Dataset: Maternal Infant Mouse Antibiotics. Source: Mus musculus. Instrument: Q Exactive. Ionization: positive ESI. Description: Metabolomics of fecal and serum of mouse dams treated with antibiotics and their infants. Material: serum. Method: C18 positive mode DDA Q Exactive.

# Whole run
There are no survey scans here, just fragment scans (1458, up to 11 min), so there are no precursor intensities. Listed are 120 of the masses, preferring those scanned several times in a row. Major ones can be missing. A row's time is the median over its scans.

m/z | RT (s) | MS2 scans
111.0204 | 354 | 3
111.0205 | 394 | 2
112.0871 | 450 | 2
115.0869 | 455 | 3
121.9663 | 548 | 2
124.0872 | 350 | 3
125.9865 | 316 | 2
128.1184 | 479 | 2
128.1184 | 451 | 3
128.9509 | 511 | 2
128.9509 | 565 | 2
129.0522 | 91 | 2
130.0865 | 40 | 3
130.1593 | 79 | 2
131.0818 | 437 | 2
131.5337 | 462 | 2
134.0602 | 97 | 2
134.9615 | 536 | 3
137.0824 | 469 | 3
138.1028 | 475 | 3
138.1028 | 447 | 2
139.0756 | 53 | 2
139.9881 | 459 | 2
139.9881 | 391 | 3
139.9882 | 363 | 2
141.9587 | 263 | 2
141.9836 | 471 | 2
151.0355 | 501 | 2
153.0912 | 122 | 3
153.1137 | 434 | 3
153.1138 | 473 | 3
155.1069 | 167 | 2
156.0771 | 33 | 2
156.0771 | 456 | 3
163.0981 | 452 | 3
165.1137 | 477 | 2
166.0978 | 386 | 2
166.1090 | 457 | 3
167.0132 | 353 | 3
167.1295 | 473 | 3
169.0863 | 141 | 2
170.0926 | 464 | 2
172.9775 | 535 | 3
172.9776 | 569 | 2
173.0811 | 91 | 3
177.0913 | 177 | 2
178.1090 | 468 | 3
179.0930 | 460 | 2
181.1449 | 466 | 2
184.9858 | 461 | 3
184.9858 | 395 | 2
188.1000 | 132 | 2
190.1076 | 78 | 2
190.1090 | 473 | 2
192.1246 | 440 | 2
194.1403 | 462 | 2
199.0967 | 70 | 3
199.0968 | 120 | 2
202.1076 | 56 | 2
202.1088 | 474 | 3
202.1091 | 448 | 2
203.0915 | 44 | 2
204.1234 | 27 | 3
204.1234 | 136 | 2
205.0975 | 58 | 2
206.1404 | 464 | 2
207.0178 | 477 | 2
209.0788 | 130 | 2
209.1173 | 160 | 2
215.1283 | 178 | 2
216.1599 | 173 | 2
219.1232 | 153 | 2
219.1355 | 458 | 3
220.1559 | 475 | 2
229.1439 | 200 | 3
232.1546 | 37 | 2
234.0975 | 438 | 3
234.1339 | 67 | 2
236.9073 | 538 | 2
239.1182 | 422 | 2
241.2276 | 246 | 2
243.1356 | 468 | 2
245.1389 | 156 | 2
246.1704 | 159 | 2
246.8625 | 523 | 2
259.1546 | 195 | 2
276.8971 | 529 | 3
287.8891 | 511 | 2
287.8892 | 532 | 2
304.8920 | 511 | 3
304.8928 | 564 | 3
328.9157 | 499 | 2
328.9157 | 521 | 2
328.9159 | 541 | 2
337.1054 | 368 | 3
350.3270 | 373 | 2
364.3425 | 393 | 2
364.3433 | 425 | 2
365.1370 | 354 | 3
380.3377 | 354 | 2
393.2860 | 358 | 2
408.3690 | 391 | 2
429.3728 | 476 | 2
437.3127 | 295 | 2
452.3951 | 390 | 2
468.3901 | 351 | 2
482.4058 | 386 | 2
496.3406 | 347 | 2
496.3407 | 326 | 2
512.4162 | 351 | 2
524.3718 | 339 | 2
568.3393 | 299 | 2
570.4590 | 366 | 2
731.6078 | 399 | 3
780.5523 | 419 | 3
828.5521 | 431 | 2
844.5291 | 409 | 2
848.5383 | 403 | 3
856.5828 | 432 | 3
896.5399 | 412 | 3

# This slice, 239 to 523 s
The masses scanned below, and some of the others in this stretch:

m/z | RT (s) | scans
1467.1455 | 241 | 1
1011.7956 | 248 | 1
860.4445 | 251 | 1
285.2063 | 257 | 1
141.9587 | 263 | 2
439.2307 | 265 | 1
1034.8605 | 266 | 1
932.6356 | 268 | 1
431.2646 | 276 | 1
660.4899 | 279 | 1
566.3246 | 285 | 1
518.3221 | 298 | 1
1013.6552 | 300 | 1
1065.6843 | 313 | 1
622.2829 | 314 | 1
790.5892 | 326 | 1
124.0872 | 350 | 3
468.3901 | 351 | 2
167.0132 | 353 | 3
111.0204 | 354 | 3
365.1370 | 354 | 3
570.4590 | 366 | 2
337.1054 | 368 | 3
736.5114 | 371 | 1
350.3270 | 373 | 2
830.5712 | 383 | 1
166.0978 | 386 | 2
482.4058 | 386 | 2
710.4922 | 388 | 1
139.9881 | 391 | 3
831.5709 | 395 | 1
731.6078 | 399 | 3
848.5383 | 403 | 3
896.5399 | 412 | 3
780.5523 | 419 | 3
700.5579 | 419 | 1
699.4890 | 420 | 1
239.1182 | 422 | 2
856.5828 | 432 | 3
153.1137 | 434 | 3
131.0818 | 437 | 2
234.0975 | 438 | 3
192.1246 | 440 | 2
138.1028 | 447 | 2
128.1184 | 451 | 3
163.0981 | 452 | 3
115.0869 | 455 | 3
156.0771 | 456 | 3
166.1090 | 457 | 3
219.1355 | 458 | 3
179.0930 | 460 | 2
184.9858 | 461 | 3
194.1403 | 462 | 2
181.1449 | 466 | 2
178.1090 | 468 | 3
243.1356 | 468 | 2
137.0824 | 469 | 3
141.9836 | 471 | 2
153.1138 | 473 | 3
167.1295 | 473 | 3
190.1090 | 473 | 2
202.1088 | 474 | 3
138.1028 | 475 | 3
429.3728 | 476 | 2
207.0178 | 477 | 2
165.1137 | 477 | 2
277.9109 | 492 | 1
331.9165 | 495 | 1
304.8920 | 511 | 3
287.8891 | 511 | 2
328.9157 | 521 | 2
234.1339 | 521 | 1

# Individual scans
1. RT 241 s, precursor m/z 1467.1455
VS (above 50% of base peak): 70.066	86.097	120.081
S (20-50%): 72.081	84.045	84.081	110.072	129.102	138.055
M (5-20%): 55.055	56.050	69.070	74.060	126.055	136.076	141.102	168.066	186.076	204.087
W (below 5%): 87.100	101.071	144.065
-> Fragments with one fitting formula: 168.066 C8H10NO3+, 141.102 C7H13N2O+, 138.055 C7H8NO2+, 136.076 C8H10NO+, 129.102 C6H13N2O+, 126.055 C6H8NO2+, 120.081 C8H10N+, 110.072 C5H8N3+, 86.097 C5H12N+, 84.081 C5H10N+, 84.045 C4H6NO+, 74.060 C3H8NO+, 72.081 C4H10N+, 70.066 C4H8N+, 69.070 C5H9+, 55.055 C4H7+. Possible markers: 120.081 (phenylalanine immonium), 110.072 (histidine immonium), 86.097 (leucine or isoleucine immonium). Formula: undetermined. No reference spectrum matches.

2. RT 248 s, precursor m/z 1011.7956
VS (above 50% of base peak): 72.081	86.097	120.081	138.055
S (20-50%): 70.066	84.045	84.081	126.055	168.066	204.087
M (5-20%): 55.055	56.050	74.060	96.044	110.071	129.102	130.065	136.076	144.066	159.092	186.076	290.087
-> Fragments with one fitting formula: 168.066 C8H10NO3+, 159.092 C10H11N2+, 144.066 C6H10NO3+, 138.055 C7H8NO2+, 136.076 C8H10NO+, 130.065 C9H8N+, 129.102 C6H13N2O+, 126.055 C6H8NO2+, 120.081 C8H10N+, 110.071 C5H8N3+, 96.044 C5H6NO+, 86.097 C5H12N+, 84.081 C5H10N+, 84.045 C4H6NO+, 74.060 C3H8NO+, 72.081 C4H10N+, 70.066 C4H8N+, 55.055 C4H7+. Possible markers: 159.092 (tryptophan immonium), 120.081 (phenylalanine immonium), 86.097 (leucine or isoleucine immonium). Formula: undetermined. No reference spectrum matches.

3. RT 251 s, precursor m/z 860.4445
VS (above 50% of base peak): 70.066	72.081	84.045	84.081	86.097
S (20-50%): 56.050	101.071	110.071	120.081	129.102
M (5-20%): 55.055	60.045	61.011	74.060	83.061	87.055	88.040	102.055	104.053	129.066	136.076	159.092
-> Fragments with one fitting formula: 159.092 C10H11N2+, 136.076 C8H10NO+, 129.102 C6H13N2O+, 129.066 C5H9N2O2+, 120.081 C8H10N+, 110.071 C5H8N3+, 102.055 C4H8NO2+, 101.071 C4H9N2O+, 88.040 C3H6NO2+, 87.055 C3H7N2O+, 86.097 C5H12N+, 84.081 C5H10N+, 84.045 C4H6NO+, 83.061 C4H7N2+, 74.060 C3H8NO+, 72.081 C4H10N+, 70.066 C4H8N+, 60.045 C2H6NO+, 56.050 C3H6N+, 55.055 C4H7+. Possible markers: 136.076 (tyrosine immonium), 120.081 (phenylalanine immonium), 110.071 (histidine immonium). Formula: undetermined. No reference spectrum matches.

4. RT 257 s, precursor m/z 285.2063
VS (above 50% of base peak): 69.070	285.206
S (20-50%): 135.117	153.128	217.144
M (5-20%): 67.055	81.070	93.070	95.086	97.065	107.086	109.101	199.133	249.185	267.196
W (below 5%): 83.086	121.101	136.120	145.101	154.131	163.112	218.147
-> Composition C16H29O4+; not identified further. Confidence 0.99.
Peaks:
67.055 = C5H7+
69.070 = C5H9+
81.070 = C6H9+
83.086 = C6H11+
93.070 = C7H9+ (loss of C9H20O4)
95.086 = C7H11+ (loss of C9H18O4)
97.065 = C6H9O+ (loss of C10H20O3)
107.086 = C8H11+ (loss of C8H18O4)
109.101 = C8H13+ (loss of C8H16O4)
121.101 = C9H13+ (loss of C7H16O4)
135.117 = C10H15+ (loss of C6H14O4)
145.101 = C11H13+
153.128 = C10H17O+ (loss of C6H12O3)
199.133 = C11H19O3+ (loss of C5H10O)
217.144 = C11H21O4+ (loss of C5H8)
249.185 = C16H25O2+ (loss of 2 H2O)
267.196 = C16H27O3+ (loss of H2O)
285.206 = C16H29O4+ precursor

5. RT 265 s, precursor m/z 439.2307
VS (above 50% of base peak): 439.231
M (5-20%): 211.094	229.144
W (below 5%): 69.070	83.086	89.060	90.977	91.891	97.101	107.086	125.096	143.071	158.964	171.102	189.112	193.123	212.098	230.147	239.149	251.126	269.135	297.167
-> Ion C21H36NaO8+, likely [M+Na]+ of C21H36O8; structure open. Confidence 0.98.
Structure candidates for C21H36O8 [M+Na]+, most likely first:
9-[2-(8-carboxyoctanoyloxy)propoxy]-9-oxononanoic acid, CC(COC(=O)CCCCCCCC(=O)O)OC(=O)CCCCCCCC(=O)O: 50%
O=C(O)CCCCCCCC(=O)OCCCOC(=O)CCCCCCCC(=O)O (in silico): 3%
something else: 47%
Peaks:
69.070 = C5H9+
83.086 = C6H11+
97.101 = C7H13+
107.086 = C8H11+
125.096 = C8H13O+
171.102 = C9H15O3+
189.112 = C9H17O4+
211.094 = C9H16NaO4+
229.144 = C12H21O4+
251.126 = C12H20NaO4+ (loss of C9H16O4)
439.231 = C21H36NaO8+ precursor

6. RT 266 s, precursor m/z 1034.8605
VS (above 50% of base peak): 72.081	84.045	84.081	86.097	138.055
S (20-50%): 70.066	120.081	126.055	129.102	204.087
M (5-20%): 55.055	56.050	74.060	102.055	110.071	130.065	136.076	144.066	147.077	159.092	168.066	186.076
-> Fragments with one fitting formula: 168.066 C8H10NO3+, 159.092 C10H11N2+, 147.077 C5H11N2O3+, 144.066 C6H10NO3+, 138.055 C7H8NO2+, 136.076 C8H10NO+, 130.065 C9H8N+, 129.102 C6H13N2O+, 126.055 C6H8NO2+, 120.081 C8H10N+, 110.071 C5H8N3+, 102.055 C4H8NO2+, 86.097 C5H12N+, 84.081 C5H10N+, 84.045 C4H6NO+, 74.060 C3H8NO+, 72.081 C4H10N+, 70.066 C4H8N+, 56.050 C3H6N+, 55.055 C4H7+. Possible markers: 159.092 (tryptophan immonium), 120.081 (phenylalanine immonium), 110.071 (histidine immonium). Formula: undetermined. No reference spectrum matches.

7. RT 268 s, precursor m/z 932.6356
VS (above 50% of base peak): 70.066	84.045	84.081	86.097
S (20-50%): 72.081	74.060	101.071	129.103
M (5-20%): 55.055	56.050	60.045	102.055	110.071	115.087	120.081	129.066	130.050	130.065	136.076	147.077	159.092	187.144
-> Fragments with one fitting formula: 159.092 C10H11N2+, 147.077 C5H11N2O3+, 136.076 C8H10NO+, 130.065 C9H8N+, 130.050 C5H8NO3+, 129.103 C6H13N2O+, 129.066 C5H9N2O2+, 120.081 C8H10N+, 115.087 C5H11N2O+, 110.071 C5H8N3+, 102.055 C4H8NO2+, 101.071 C4H9N2O+, 86.097 C5H12N+, 84.081 C5H10N+, 84.045 C4H6NO+, 74.060 C3H8NO+, 72.081 C4H10N+, 70.066 C4H8N+, 60.045 C2H6NO+, 56.050 C3H6N+, 55.055 C4H7+. Possible markers: 120.081 (phenylalanine immonium), 86.097 (leucine or isoleucine immonium), 84.081 (lysine or pipecolate immonium). Formula: undetermined. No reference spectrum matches.

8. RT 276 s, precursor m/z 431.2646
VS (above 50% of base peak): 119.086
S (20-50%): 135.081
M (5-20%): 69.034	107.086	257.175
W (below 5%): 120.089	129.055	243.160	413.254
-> Ion C22H39O8+, likely [M+H]+ of C22H38O8; structure open. Confidence 0.75.
Peaks:
69.034 = C4H5O+
107.086 = C8H11+
119.086 = C9H11+
135.081 = C9H11O+
257.175 = C14H25O4+ (loss of C8H14O4)

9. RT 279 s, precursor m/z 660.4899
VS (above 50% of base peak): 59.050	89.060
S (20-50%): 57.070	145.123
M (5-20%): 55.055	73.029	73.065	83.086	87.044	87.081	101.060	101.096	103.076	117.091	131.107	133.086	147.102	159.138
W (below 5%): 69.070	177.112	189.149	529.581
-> Ion C32H70NO12+, likely [M+NH4]+ of C32H66O12; structure open. Confidence 0.97.
Peaks:
55.055 = C4H7+
57.070 = C4H9+
59.050 = C3H7O+
69.070 = C5H9+
73.029 = C3H5O2+
73.065 = C4H9O+
83.086 = C6H11+
87.044 = C4H7O2+
87.081 = C5H11O+
89.060 = C4H9O2+
101.060 = C5H9O2+
101.096 = C6H13O+
103.076 = C5H11O2+
117.091 = C6H13O2+
131.107 = C7H15O2+
133.086 = C6H13O3+
145.123 = C8H17O2+
147.102 = C7H15O3+
159.138 = C9H19O2+
189.149 = C10H21O3+

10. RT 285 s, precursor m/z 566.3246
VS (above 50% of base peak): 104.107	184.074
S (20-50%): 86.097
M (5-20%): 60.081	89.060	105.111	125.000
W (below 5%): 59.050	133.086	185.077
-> Composition C28H50NNaO7P+; not identified further. Confidence 0.98.
Peaks:
60.081 = C3H10N+
86.097 = C5H12N+
104.107 = C5H14NO+

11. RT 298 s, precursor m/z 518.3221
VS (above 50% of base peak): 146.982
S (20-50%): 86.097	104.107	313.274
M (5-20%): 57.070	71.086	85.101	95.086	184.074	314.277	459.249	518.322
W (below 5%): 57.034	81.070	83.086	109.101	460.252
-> Tentative: LPC 16:0 (C24H50NO7P, [M+Na]+).
Peaks:
57.034 = C3H5O+
57.070 = C4H9+
71.086 = C5H11+
81.070 = C6H9+
83.086 = C6H11+
85.101 = C6H13+
86.097 = C5H12N+
95.086 = C7H11+
104.107 = C5H14NO+
109.101 = C8H13+
146.982 = C2H5NaO4P+
313.274 = C19H37O3+
459.249 = C21H41NaO7P+ (loss of C3H9N)
518.322 = C24H50NNaO7P+ precursor

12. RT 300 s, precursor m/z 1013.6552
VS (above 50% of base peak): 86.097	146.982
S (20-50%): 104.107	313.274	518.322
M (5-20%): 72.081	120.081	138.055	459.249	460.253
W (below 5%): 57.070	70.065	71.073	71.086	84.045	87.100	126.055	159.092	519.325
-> Appears at about the same time as scan 11, and the two masses fit one molecule, C24H50NO7P, as [M+Na]+ there and [2M+Na]+ here. The ion is then C48H100N2NaO14P2+.
Peaks:
57.070 = C4H9+
71.086 = C5H11+
72.081 = C4H10N+
86.097 = C5H12N+
104.107 = C5H14NO+
120.081 = C8H10N+
138.055 = C7H8NO2+
146.982 = C2H5NaO4P+
518.322 = C24H50NNaO7P+

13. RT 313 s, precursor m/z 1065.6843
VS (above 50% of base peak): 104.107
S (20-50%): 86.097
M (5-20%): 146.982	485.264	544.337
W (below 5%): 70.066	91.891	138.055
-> Composition C52H104N2NaO14P2+; not identified further. Confidence 0.99. Class: Glycerophospholipids.
Peaks:
70.066 = C4H8N+
86.097 = C5H12N+
104.107 = C5H14NO+
138.055 = C7H8NO2+
146.982 = C2H5NaO4P+

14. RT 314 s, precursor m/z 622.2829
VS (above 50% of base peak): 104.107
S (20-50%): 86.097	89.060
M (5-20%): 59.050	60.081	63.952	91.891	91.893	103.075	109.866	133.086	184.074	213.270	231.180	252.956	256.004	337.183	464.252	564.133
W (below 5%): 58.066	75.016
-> Fragments with one fitting formula: 133.086 C6H13O3+, 104.107 C5H14NO+, 103.075 C5H11O2+, 89.060 C4H9O2+, 86.097 C5H12N+, 60.081 C3H10N+, 59.050 C3H7O+. Possible markers: 104.107 (choline), 89.060 (polyethylene glycol unit). Formula: undetermined. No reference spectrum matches.

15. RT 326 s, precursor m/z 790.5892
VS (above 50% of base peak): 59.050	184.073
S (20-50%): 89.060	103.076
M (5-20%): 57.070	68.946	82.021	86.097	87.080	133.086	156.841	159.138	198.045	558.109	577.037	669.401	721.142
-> Fragments with one fitting formula: 159.138 C9H19O2+, 133.086 C6H13O3+, 103.076 C5H11O2+, 89.060 C4H9O2+, 87.080 C5H11O+, 86.097 C5H12N+, 59.050 C3H7O+, 57.070 C4H9+. Possible markers: 89.060 (polyethylene glycol unit). Formula: undetermined. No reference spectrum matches.

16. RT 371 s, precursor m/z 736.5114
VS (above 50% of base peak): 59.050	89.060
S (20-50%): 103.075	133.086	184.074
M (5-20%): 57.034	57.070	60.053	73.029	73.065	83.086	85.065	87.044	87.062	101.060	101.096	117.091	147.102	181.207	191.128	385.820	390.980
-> Formula candidates: C40H70N3O9+, score 0.53; C38H75NO10P+, score 0.28. Assuming C40H70N3O9+: assigned product ions: 191.128 C9H19O4+, 147.102 C7H15O3+, 117.091 C6H13O2+, 103.075 C5H11O2+, 101.096 C6H13O+, 101.060 C5H9O2+, 87.044 C4H7O2+, 85.065 C5H9O+, 83.086 C6H11+, 73.065 C4H9O+, 73.029 C3H5O2+, 59.050 C3H7O+, 57.070 C4H9+, 57.034 C3H5O+. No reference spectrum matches.

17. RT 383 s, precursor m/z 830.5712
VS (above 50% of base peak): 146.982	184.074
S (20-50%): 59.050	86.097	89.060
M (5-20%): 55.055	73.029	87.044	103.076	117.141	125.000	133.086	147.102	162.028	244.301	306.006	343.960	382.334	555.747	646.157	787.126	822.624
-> Best ion formula, uncertain: C46H82NNaO8P+. This scan alone may not settle the call. Confidence 0.76.
Peaks:
55.055 = C4H7+
59.050 = C3H7O+
73.029 = C3H5O2+
86.097 = C5H12N+
87.044 = C4H7O2+
103.076 = C5H11O2+
146.982 = C2H5NaO4P+
147.102 = C7H15O3+

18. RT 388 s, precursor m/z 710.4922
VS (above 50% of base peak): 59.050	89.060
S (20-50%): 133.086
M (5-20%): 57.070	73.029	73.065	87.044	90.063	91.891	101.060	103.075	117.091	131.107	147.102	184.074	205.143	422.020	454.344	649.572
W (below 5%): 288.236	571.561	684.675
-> Fragments with one fitting formula: 147.102 C7H15O3+, 133.086 C6H13O3+, 131.107 C7H15O2+, 117.091 C6H13O2+, 103.075 C5H11O2+, 101.060 C5H9O2+, 89.060 C4H9O2+, 87.044 C4H7O2+, 73.065 C4H9O+, 73.029 C3H5O2+, 59.050 C3H7O+. Possible markers: 133.086 (polyethylene glycol unit), 89.060 (polyethylene glycol unit). Formula: undetermined. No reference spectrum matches.

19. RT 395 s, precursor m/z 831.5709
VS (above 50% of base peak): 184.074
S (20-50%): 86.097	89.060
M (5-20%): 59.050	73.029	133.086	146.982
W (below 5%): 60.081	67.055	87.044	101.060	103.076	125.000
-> Best ion formula, uncertain: C46H82NNaO8P+. What was isolated is the M+1 isotope of that ion. Confidence 0.78.

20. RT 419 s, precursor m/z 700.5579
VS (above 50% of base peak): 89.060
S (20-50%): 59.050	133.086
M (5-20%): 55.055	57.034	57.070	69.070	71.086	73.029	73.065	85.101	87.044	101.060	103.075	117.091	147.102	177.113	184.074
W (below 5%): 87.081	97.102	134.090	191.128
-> Best ion formula, uncertain: C36H78NO11+. Confidence 0.77.
Structure candidates for C36H74O11 [M+NH4]+, most likely first:
CCCCCCCCCCCCCCCCOCCOCCOCCOCCOCCOCCOCCOCCOCCOCCO: 4%
CCCCCCCCCCCCOCC(C)OCC(C)OCC(C)OCC(C)OCCOCCOCCOCCOCCOCCO: 4%
CCCCCCCCCCCCCCOCC(C)OCC(C)OCCOCCOCCOCCOCCOCCOCCOCCO (in silico): 3%
something else: 89%
Peaks:
55.055 = C4H7+
57.034 = C3H5O+
57.070 = C4H9+
59.050 = C3H7O+
69.070 = C5H9+
71.086 = C5H11+
73.029 = C3H5O2+
73.065 = C4H9O+
85.101 = C6H13+
87.044 = C4H7O2+
89.060 = C4H9O2+
101.060 = C5H9O2+
103.075 = C5H11O2+
117.091 = C6H13O2+
133.086 = C6H13O3+
147.102 = C7H15O3+
177.113 = C8H17O4+
191.128 = C9H19O4+

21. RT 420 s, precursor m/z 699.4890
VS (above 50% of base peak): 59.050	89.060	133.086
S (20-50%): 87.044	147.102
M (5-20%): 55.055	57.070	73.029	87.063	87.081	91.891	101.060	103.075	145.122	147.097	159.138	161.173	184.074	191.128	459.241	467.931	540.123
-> Fragments with one fitting formula: 159.138 C9H19O2+, 147.102 C7H15O3+, 145.122 C8H17O2+, 133.086 C6H13O3+, 103.075 C5H11O2+, 101.060 C5H9O2+, 89.060 C4H9O2+, 87.081 C5H11O+, 87.044 C4H7O2+, 73.029 C3H5O2+, 59.050 C3H7O+. Possible markers: 133.086 (polyethylene glycol unit), 89.060 (polyethylene glycol unit). Formula candidates: C35H71O13+, score 0.47. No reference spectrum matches.

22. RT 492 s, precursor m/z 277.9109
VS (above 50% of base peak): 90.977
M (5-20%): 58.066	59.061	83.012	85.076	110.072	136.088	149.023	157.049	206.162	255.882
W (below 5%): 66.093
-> Fragments with one fitting formula: 59.061 C2H7N2+. Formula: undetermined. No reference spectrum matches.

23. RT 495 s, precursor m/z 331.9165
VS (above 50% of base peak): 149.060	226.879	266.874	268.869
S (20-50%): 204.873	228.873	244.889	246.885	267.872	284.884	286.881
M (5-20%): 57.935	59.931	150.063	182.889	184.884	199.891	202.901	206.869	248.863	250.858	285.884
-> Likely inorganic or metal-containing ion. Confidence 0.80.

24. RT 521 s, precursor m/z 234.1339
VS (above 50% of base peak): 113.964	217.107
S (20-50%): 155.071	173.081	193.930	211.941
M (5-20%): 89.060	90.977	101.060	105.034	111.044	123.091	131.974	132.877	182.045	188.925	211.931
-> Composition C10H20NO5+; not identified further. Some main peaks are unassigned, so the spectrum may be mixed.

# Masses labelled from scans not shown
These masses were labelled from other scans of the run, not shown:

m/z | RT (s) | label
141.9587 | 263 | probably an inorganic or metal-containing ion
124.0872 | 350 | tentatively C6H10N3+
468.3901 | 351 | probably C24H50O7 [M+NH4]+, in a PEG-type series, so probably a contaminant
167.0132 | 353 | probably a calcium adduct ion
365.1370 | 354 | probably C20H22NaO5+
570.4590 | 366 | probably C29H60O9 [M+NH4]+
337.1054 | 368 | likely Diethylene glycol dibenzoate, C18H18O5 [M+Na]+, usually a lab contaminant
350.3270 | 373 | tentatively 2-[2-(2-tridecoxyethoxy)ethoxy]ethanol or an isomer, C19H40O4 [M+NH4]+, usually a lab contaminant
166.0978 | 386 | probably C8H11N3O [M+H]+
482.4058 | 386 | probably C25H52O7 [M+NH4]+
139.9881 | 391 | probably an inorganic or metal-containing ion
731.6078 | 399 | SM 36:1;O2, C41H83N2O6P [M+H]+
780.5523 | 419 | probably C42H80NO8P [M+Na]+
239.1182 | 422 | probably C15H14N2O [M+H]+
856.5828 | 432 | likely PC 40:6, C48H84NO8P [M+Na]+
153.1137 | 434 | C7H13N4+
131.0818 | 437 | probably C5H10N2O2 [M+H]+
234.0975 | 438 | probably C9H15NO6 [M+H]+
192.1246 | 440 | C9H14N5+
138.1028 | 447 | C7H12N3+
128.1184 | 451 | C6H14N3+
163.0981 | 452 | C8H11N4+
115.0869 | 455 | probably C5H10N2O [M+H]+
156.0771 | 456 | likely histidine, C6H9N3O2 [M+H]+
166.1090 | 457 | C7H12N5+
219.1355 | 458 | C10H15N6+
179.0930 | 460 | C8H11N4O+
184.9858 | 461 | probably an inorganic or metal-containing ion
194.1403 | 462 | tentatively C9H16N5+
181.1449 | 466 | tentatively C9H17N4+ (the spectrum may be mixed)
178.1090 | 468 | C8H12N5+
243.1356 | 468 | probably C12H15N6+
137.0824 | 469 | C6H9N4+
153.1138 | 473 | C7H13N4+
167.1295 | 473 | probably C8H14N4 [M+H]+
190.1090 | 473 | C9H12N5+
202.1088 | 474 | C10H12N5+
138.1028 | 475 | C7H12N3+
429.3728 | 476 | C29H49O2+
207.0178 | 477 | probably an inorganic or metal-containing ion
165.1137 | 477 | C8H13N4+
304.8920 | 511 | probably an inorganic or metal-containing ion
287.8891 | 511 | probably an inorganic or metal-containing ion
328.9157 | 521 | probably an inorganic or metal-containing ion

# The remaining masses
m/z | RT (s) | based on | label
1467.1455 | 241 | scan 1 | not assigned
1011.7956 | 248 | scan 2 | not assigned
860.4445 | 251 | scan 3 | not assigned
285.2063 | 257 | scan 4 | C16H29O4+
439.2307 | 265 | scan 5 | probably C21H36O8 [M+Na]+
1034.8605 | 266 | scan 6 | not assigned
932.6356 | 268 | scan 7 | not assigned
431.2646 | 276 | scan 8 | probably C22H38O8 [M+H]+
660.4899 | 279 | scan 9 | probably C32H66O12 [M+NH4]+
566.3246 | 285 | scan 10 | C28H50NNaO7P+
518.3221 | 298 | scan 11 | tentatively LPC 16:0 or an isomer, C24H50NO7P [M+Na]+
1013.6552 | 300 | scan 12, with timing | probably [2M+Na]+ of the molecule that gives 518.3221 (tentatively LPC 16:0 or an isomer)
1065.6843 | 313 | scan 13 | C52H104N2NaO14P2+
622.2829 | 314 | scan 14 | not assigned
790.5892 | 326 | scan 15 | not assigned
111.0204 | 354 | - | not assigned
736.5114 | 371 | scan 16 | not assigned
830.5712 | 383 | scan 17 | tentatively C46H82NNaO8P+
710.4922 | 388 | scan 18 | not assigned
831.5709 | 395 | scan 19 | perhaps an isotope peak of C46H82NNaO8P+
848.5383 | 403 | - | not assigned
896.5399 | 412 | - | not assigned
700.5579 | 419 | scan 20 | tentatively C36H78NO11+
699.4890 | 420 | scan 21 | not assigned
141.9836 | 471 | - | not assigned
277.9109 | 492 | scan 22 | not assigned
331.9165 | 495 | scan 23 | probably an inorganic or metal-containing ion
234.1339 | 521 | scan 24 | probably C10H20NO5+ (the spectrum may be mixed)

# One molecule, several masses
- At 298 s, 2 masses probably come from one molecule, tentatively LPC 16:0 or an isomer (C24H50NO7P): 518.3221 [M+Na]+ and 1013.6552 [2M+Na]+.